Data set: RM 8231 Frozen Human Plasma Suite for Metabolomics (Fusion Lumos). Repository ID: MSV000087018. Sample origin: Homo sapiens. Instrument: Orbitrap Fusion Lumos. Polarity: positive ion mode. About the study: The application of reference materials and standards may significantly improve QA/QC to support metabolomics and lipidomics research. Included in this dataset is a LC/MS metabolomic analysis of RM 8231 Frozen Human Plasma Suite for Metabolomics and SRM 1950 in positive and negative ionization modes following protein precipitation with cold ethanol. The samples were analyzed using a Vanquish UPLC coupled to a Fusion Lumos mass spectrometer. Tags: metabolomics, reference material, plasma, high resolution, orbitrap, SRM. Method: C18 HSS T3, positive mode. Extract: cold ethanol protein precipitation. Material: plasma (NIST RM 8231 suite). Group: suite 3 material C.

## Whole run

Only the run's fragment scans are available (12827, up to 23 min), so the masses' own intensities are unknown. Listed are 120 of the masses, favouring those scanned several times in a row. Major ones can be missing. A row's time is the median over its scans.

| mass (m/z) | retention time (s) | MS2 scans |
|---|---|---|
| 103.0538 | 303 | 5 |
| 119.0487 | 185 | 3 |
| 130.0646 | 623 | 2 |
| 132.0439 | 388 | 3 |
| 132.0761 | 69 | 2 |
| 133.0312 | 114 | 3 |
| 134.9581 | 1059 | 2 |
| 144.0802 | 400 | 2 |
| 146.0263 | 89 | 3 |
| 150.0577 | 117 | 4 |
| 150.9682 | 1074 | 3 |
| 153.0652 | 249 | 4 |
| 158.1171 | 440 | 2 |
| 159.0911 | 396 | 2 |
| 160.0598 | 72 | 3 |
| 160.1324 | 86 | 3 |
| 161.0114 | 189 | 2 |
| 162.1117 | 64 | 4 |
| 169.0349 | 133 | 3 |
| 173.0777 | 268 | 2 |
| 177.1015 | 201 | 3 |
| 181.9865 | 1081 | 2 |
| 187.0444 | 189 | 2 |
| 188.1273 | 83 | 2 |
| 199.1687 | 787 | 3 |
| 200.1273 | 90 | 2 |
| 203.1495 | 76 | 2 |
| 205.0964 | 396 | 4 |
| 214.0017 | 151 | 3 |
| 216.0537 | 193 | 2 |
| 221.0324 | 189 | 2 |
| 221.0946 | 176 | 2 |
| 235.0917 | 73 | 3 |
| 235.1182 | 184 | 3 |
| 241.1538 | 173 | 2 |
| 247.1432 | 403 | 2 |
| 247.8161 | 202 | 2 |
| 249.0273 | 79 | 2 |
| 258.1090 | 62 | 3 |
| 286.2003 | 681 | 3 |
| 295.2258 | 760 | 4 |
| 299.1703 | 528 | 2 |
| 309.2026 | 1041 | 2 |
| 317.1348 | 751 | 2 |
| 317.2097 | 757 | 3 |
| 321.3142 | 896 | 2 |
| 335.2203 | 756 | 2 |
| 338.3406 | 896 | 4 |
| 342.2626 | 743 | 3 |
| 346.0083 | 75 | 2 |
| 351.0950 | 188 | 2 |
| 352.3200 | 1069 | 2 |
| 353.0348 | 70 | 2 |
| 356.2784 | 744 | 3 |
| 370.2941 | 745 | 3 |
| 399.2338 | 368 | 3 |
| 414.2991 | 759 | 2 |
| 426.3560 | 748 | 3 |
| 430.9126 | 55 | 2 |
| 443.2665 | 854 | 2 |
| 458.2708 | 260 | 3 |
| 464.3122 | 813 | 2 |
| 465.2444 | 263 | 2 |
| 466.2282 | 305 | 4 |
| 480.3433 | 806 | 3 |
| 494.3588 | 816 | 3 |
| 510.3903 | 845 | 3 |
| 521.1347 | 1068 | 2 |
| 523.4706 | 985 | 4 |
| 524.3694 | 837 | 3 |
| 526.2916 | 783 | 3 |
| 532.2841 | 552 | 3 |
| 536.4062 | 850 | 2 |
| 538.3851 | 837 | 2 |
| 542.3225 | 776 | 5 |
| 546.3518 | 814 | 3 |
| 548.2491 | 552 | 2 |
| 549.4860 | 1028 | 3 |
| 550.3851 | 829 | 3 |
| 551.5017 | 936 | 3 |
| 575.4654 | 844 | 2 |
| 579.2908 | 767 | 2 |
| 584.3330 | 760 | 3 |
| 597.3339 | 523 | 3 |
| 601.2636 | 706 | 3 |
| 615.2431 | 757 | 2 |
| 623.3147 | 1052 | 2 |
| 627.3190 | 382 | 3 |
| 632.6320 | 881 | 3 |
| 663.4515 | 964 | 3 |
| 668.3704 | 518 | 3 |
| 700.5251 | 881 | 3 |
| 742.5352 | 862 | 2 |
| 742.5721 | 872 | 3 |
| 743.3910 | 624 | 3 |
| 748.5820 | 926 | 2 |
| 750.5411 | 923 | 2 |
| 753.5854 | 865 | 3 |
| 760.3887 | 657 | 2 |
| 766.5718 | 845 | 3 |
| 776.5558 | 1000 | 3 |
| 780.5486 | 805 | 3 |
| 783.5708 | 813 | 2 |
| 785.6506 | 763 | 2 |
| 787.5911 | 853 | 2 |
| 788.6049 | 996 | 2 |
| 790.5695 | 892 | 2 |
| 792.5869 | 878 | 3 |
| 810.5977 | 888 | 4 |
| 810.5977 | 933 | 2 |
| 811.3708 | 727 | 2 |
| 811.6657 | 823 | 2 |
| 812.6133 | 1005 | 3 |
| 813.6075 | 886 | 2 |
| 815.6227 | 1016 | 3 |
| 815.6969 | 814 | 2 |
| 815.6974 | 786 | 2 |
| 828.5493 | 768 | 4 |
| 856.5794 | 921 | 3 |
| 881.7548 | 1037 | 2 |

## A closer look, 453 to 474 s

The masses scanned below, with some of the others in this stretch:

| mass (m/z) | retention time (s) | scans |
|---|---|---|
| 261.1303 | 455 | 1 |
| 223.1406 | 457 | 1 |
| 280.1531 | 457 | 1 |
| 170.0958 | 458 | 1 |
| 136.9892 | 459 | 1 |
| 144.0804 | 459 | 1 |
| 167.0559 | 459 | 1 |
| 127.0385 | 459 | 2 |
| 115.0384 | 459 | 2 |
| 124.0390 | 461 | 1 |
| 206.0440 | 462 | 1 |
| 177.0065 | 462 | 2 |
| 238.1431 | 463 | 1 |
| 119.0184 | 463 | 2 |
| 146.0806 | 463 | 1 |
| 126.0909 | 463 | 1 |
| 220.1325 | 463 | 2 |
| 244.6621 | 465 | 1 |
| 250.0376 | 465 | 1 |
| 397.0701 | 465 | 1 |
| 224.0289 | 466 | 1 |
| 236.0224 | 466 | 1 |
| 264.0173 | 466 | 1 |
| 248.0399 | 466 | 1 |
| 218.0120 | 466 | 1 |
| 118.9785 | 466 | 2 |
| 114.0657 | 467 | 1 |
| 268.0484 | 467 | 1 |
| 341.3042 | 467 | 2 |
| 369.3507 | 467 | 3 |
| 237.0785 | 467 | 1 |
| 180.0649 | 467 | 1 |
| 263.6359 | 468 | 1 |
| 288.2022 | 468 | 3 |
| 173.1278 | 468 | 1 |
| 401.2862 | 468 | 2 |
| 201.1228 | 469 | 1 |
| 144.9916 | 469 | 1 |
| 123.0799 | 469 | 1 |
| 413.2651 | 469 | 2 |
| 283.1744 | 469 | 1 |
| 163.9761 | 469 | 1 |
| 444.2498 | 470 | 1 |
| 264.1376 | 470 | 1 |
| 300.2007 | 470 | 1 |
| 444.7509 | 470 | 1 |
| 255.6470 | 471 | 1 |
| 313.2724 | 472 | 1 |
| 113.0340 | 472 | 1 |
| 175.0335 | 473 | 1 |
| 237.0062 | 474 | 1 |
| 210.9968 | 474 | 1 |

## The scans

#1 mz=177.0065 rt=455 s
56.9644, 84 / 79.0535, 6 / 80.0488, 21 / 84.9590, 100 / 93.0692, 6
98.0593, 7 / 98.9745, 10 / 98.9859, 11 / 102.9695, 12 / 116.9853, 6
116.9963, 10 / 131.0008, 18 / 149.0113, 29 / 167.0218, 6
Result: Reads as calcium adduct ion (CaC4H9O5+). (p = 0.90)

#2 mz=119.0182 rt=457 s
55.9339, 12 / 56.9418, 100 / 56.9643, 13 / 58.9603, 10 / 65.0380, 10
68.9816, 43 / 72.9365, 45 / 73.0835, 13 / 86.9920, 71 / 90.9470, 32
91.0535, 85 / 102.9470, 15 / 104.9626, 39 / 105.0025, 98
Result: Likely inorganic or metal-containing ion. (p = 0.80)

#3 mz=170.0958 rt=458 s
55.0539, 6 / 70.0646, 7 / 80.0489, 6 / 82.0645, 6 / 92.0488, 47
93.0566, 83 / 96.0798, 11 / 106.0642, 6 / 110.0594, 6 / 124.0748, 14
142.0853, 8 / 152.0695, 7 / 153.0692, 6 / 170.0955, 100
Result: Ion formula C12H12N+; adduct and structure open. A better scan would help confirm this. (p = 0.98).
Fragment ions:
  170.0955: C12H12N+ (precursor)
  153.0692: C12H9+ (loss of NH3)
  106.0642: C7H8N+ (loss of C5H4)
  93.0566: C6H7N+•
  92.0488: C6H6N+ (loss of C6H6)
  82.0645: C5H8N+ (loss of C7H4)
  80.0489: C5H6N+ (loss of C7H6)
  70.0646: C4H8N+
  55.0539: C4H7+

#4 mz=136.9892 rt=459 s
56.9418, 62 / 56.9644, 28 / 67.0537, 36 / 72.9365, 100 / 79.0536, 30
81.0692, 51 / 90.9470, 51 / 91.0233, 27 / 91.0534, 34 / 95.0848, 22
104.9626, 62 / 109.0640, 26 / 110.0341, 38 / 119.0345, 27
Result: Reads as iron adduct ion (FeC2H9O3+). (p = 0.97)

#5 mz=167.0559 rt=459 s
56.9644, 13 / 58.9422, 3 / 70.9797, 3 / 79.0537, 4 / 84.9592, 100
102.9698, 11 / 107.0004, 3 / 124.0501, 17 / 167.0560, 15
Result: Best ion formula, uncertain: C6H7N4O2+. The call may need more than this one scan. Much of the strong signal is not assigned to this ion.

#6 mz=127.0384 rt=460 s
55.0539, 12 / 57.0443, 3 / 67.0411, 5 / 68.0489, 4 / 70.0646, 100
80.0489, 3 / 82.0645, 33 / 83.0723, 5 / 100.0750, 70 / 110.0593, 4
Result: Small ions: 55.0539 C4H7+.

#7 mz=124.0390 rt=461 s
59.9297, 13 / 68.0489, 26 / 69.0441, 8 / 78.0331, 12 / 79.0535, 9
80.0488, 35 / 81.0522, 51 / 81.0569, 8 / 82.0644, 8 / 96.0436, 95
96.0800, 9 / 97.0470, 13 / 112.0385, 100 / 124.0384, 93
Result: C6H6NO2+; most likely C6H5NO2 as [M+H]+. No structure assigned. (p = 0.80).
Fragment ions:
  124.0384: C6H6NO2+ (precursor)
  96.0436: C5H6NO+ (loss of CO)
  80.0488: C5H6N+ (loss of CO2)
  78.0331: C5H4N+ (loss of CH2O2)
  68.0489: C4H6N+ (loss of C2O2)

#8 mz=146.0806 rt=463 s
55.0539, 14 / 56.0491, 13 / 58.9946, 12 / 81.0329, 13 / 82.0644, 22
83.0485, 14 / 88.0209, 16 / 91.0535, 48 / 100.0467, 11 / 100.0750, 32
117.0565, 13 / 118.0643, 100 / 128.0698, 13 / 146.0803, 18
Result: Best ion formula, uncertain: C6H12NO3+. Much of the strong signal is not assigned to this ion.

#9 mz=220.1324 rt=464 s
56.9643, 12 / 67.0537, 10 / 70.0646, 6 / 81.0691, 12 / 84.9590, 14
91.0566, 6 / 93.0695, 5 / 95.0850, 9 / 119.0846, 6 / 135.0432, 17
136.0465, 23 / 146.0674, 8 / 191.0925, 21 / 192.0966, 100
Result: Ion formula C13H18NO2+; adduct and structure open. Much of the strong signal is not assigned to this ion.

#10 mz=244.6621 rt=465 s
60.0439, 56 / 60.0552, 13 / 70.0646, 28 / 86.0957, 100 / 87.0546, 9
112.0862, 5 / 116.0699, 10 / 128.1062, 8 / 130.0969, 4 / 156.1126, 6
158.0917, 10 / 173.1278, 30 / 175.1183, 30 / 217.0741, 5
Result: Unknown.

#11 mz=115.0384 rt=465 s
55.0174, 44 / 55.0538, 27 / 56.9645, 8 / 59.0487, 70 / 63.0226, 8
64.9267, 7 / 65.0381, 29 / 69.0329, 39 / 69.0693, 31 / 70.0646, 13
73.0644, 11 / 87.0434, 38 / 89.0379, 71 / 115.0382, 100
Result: Neutral losses: CO to 87.0434, CH2O2 to 69.0329, C2H4O2 to 55.0174. Small ions: 87.0434 C4H7O2+, 69.0329 C4H5O+, 65.0381 C5H5+, 63.0226 C5H3+, 59.0487 C3H7O+, 55.0538 C4H7+, 55.0174 C3H3O+.

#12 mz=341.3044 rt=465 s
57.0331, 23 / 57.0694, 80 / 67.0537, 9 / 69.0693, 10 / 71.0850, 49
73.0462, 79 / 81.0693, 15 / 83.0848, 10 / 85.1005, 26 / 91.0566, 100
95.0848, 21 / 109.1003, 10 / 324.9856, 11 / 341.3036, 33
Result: Ion formula C21H41O3+; adduct and structure open. (p = 1.00). Class: Glycerolipids.
Fragment ions:
  341.3036: C21H41O3+ (precursor)
  109.1003: C8H13+
  95.0848: C7H11+
  85.1005: C6H13+
  83.0848: C6H11+
  81.0693: C6H9+
  71.0850: C5H11+
  69.0693: C5H9+
  67.0537: C5H7+
  57.0694: C4H9+
  57.0331: C3H5O+

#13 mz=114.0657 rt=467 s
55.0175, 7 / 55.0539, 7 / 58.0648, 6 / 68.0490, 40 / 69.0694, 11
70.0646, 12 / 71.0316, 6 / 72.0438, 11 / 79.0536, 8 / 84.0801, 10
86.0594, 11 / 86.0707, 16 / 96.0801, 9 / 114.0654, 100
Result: C4H8N3O+; most likely C4H7N3O as [M+H]+. No structure assigned.

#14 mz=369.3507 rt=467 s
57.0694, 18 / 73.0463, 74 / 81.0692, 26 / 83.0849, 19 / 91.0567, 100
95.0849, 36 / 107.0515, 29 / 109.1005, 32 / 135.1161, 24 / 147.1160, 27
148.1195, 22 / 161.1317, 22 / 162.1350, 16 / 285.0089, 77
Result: Ion formula C27H45+; adduct and structure open. A better scan would help confirm this. Much of the strong signal is not assigned to this ion.

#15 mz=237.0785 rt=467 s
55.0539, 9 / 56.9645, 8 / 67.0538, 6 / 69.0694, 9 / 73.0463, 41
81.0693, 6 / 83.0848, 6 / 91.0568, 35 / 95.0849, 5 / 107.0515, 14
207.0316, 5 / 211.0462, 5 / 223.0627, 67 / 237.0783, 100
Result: Likely siloxane background ion. (p = 0.95)

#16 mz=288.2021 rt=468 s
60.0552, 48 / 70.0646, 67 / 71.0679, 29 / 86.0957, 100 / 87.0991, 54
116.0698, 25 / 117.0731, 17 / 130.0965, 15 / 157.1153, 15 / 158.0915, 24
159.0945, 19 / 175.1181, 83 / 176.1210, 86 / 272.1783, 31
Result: [M+H]+ of C12H25N5O3; a weak lead is isoleucylarginine, CCC(C)C(N)C(=O)NC(CCCN=C(N)N)C(=O)O or something close to it. (p = 0.51). Class: Carboxylic acids and derivatives.
Fragment ions:
  175.1181: C6H15N4O2+
  158.0915: C6H12N3O2+
  130.0965: C5H12N3O+
  116.0698: C5H10NO2+
  86.0957: C5H12N+
  70.0646: C4H8N+

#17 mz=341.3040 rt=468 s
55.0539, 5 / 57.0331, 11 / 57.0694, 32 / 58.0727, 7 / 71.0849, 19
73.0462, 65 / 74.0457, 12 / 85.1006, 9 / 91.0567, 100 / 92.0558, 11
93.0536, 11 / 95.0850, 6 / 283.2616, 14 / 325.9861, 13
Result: Ion formula C21H41O3+; adduct and structure open. A better scan would help confirm this. Much of the strong signal is not assigned to this ion.

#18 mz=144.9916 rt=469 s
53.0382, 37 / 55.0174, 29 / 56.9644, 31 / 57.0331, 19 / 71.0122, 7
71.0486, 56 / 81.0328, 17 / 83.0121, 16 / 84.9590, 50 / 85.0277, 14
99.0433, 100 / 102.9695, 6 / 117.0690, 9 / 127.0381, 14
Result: Small ions: 83.0121 C4H3O2+, 71.0122 C3H3O2+.

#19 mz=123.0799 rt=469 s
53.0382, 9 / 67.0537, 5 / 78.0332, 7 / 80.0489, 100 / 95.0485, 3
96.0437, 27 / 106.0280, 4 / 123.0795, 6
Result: Best ion formula, uncertain: C8H11O+. This ion alone may not settle the call. Much of the strong signal is not assigned to this ion.

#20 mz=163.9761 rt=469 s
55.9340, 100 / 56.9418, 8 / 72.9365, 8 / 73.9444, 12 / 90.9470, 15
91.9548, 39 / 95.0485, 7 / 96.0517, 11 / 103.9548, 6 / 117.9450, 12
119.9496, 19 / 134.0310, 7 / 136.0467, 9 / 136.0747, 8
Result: Likely inorganic or metal-containing ion. (p = 0.80)

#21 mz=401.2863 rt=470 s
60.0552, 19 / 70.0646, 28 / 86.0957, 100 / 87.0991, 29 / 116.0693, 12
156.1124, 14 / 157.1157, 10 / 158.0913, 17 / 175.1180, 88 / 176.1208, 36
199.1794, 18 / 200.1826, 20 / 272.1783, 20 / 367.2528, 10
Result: [M+H]+ of C18H36N6O4; probably leucylisoleucylarginine, CCC(C)C(NC(=O)C(N)CC(C)C)C(=O)NC(CCCN=C(N)N)C(=O)O or a near isomer. (p = 0.79). Class: Polypeptides.
Fragment ions:
  199.1794: C11H23N2O+
  175.1180: C6H15N4O2+
  158.0913: C6H12N3O2+
  156.1124: C7H14N3O+
  116.0693: C5H10NO2+
  86.0957: C5H12N+
  70.0646: C4H8N+

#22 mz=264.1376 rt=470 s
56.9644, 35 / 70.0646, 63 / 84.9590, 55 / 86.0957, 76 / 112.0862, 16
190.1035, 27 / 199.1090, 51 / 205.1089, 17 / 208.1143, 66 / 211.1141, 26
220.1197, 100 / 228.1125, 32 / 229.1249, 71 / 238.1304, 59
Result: Small ions: 112.0862 C5H10N3+, 86.0957 C5H12N+, 70.0646 C4H8N+.

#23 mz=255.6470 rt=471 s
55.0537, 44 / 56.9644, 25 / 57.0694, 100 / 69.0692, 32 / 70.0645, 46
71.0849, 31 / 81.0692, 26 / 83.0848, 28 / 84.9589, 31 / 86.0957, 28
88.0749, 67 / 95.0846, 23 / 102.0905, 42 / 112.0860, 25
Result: Small ions: 55.0537 C4H7+.

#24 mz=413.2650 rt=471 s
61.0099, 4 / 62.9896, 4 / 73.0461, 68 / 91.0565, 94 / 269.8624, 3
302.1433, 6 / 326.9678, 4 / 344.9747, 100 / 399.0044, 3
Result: Best ion formula, uncertain: C24H38NaO4+. A better scan would help confirm this. Much of the strong signal is not assigned to this ion.

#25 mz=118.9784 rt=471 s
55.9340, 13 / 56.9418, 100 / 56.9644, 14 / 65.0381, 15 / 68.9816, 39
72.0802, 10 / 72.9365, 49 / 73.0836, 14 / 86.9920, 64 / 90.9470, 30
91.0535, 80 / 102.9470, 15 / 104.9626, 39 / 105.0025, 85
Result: Reads as iron adduct ion (FeC2H7O2+). (p = 0.97)

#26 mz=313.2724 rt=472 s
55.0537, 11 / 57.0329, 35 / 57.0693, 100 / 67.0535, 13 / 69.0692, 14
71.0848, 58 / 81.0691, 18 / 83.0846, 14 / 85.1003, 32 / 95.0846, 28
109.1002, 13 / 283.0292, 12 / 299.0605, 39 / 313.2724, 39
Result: Tentatively the lipid MG 16:0 (C19H38O4, [M+H-H2O]+). (p = 0.63).
Fragment ions:
  313.2724: C19H37O3+ (precursor)
  109.1002: C8H13+
  95.0846: C7H11+
  85.1003: C6H13+
  83.0846: C6H11+
  81.0691: C6H9+
  71.0848: C5H11+
  69.0692: C5H9+
  67.0535: C5H7+
  57.0693: C4H9+
  57.0329: C3H5O+
  55.0537: C4H7+

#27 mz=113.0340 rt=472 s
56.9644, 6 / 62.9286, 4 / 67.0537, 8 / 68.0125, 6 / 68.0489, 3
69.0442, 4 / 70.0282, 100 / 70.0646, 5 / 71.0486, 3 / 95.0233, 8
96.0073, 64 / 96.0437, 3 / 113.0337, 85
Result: [M+H]+ of C4H4N2O2; best candidate, uncertain: Uracil, O=c1cc[nH]c(=O)[nH]1. (p = 0.61). Class: Diazines.
Ranked candidates for C4H4N2O2 [M+H]+:
  0.61 Uracil, O=c1cc[nH]c(=O)[nH]1
  0.39 none of these
Fragment ions:
  113.0337: C4H5N2O2+ (precursor)
  96.0073: C4H2NO2+ (loss of NH3)
  95.0233: C4H3N2O+ (loss of H2O)
  70.0282: C3H4NO+ (loss of HNCO)
  68.0125: C3H2NO+ (loss of CH3NO)

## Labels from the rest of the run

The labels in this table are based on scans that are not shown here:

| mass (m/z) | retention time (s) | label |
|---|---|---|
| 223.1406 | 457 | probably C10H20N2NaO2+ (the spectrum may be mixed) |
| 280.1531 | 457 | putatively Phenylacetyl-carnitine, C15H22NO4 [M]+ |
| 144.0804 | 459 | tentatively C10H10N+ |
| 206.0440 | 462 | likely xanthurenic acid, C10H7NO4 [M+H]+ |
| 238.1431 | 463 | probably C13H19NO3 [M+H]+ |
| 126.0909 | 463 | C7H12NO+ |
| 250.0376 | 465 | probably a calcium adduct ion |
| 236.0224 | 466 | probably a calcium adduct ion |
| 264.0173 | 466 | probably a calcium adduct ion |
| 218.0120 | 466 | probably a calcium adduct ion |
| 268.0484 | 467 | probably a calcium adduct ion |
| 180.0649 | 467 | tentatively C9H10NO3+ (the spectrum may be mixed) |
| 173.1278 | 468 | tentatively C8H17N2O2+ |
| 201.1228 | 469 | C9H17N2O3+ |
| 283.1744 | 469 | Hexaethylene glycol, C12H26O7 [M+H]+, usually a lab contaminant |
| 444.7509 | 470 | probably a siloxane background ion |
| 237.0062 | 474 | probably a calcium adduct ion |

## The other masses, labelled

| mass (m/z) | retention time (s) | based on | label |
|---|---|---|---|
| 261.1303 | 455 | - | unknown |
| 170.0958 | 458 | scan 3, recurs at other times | probably C12H12N+ (perhaps background, or a peak's tail) |
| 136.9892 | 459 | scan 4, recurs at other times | probably an iron adduct ion (perhaps background, or a peak's tail) |
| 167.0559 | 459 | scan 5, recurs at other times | tentatively C6H7N4O2+ (the spectrum may be mixed) (perhaps background, or a peak's tail) |
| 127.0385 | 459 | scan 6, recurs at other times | unknown (perhaps background, or a peak's tail) |
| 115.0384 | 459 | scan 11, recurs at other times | unknown (perhaps background, or a peak's tail) |
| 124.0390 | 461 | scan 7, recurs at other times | probably C6H5NO2 [M+H]+ (perhaps background, or a peak's tail) |
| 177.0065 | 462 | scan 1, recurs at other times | probably a calcium adduct ion (perhaps background, or a peak's tail) |
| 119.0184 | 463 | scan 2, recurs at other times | probably an inorganic or metal-containing ion (perhaps background, or a peak's tail) |
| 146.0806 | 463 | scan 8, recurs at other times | tentatively C6H12NO3+ (the spectrum may be mixed) (perhaps background, or a peak's tail) |
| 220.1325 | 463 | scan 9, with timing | probably [M+H-H2O]+ of the molecule that gives 238.1431 (C13H19NO3) |
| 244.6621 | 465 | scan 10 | unknown |
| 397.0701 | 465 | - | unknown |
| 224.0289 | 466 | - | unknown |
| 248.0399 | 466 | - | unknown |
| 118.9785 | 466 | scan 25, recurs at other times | probably an iron adduct ion (perhaps background, or a peak's tail) |
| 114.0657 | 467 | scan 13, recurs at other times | probably C4H7N3O [M+H]+ (perhaps background, or a peak's tail) |
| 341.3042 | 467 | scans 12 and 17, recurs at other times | C21H41O3+ (perhaps background, or a peak's tail) |
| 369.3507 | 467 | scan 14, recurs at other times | probably C27H45+ (the spectrum may be mixed) (perhaps background, or a peak's tail) |
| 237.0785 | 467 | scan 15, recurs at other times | probably a siloxane background ion (perhaps background, or a peak's tail) |
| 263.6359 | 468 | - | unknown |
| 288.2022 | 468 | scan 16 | tentatively isoleucylarginine or an isomer, C12H25N5O3 [M+H]+ |
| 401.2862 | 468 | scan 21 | likely leucylisoleucylarginine or an isomer, C18H36N6O4 [M+H]+ |
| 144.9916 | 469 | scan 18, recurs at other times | unknown (perhaps background, or a peak's tail) |
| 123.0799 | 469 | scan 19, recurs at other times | tentatively C8H11O+ (the spectrum may be mixed) (perhaps background, or a peak's tail) |
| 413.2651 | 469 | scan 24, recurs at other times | tentatively C24H38NaO4+ (the spectrum may be mixed) (perhaps background, or a peak's tail) |
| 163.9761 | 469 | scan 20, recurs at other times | probably an inorganic or metal-containing ion (perhaps background, or a peak's tail) |
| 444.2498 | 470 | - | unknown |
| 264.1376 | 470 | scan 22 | unknown |
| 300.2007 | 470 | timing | probably [M+NH4]+ of the molecule that gives 283.1744 (Hexaethylene glycol), usually a lab contaminant |
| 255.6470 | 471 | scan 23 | unknown |
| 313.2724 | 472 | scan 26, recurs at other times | tentatively MG 16:0, C19H38O4 [M+H-H2O]+ (perhaps background, or a peak's tail) |
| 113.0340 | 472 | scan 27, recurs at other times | tentatively Uracil, C4H4N2O2 [M+H]+ (perhaps background, or a peak's tail) |
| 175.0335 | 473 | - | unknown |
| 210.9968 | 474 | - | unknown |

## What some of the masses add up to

- At 463 s, 2 masses probably come from one molecule, C13H19NO3: 238.1431 [M+H]+ and 220.1325 [M+H-H2O]+.
- At 469 s, 2 masses probably come from one molecule, Hexaethylene glycol (C12H26O7), usually a lab contaminant: 283.1744 [M+H]+ and 300.2007 [M+NH4]+.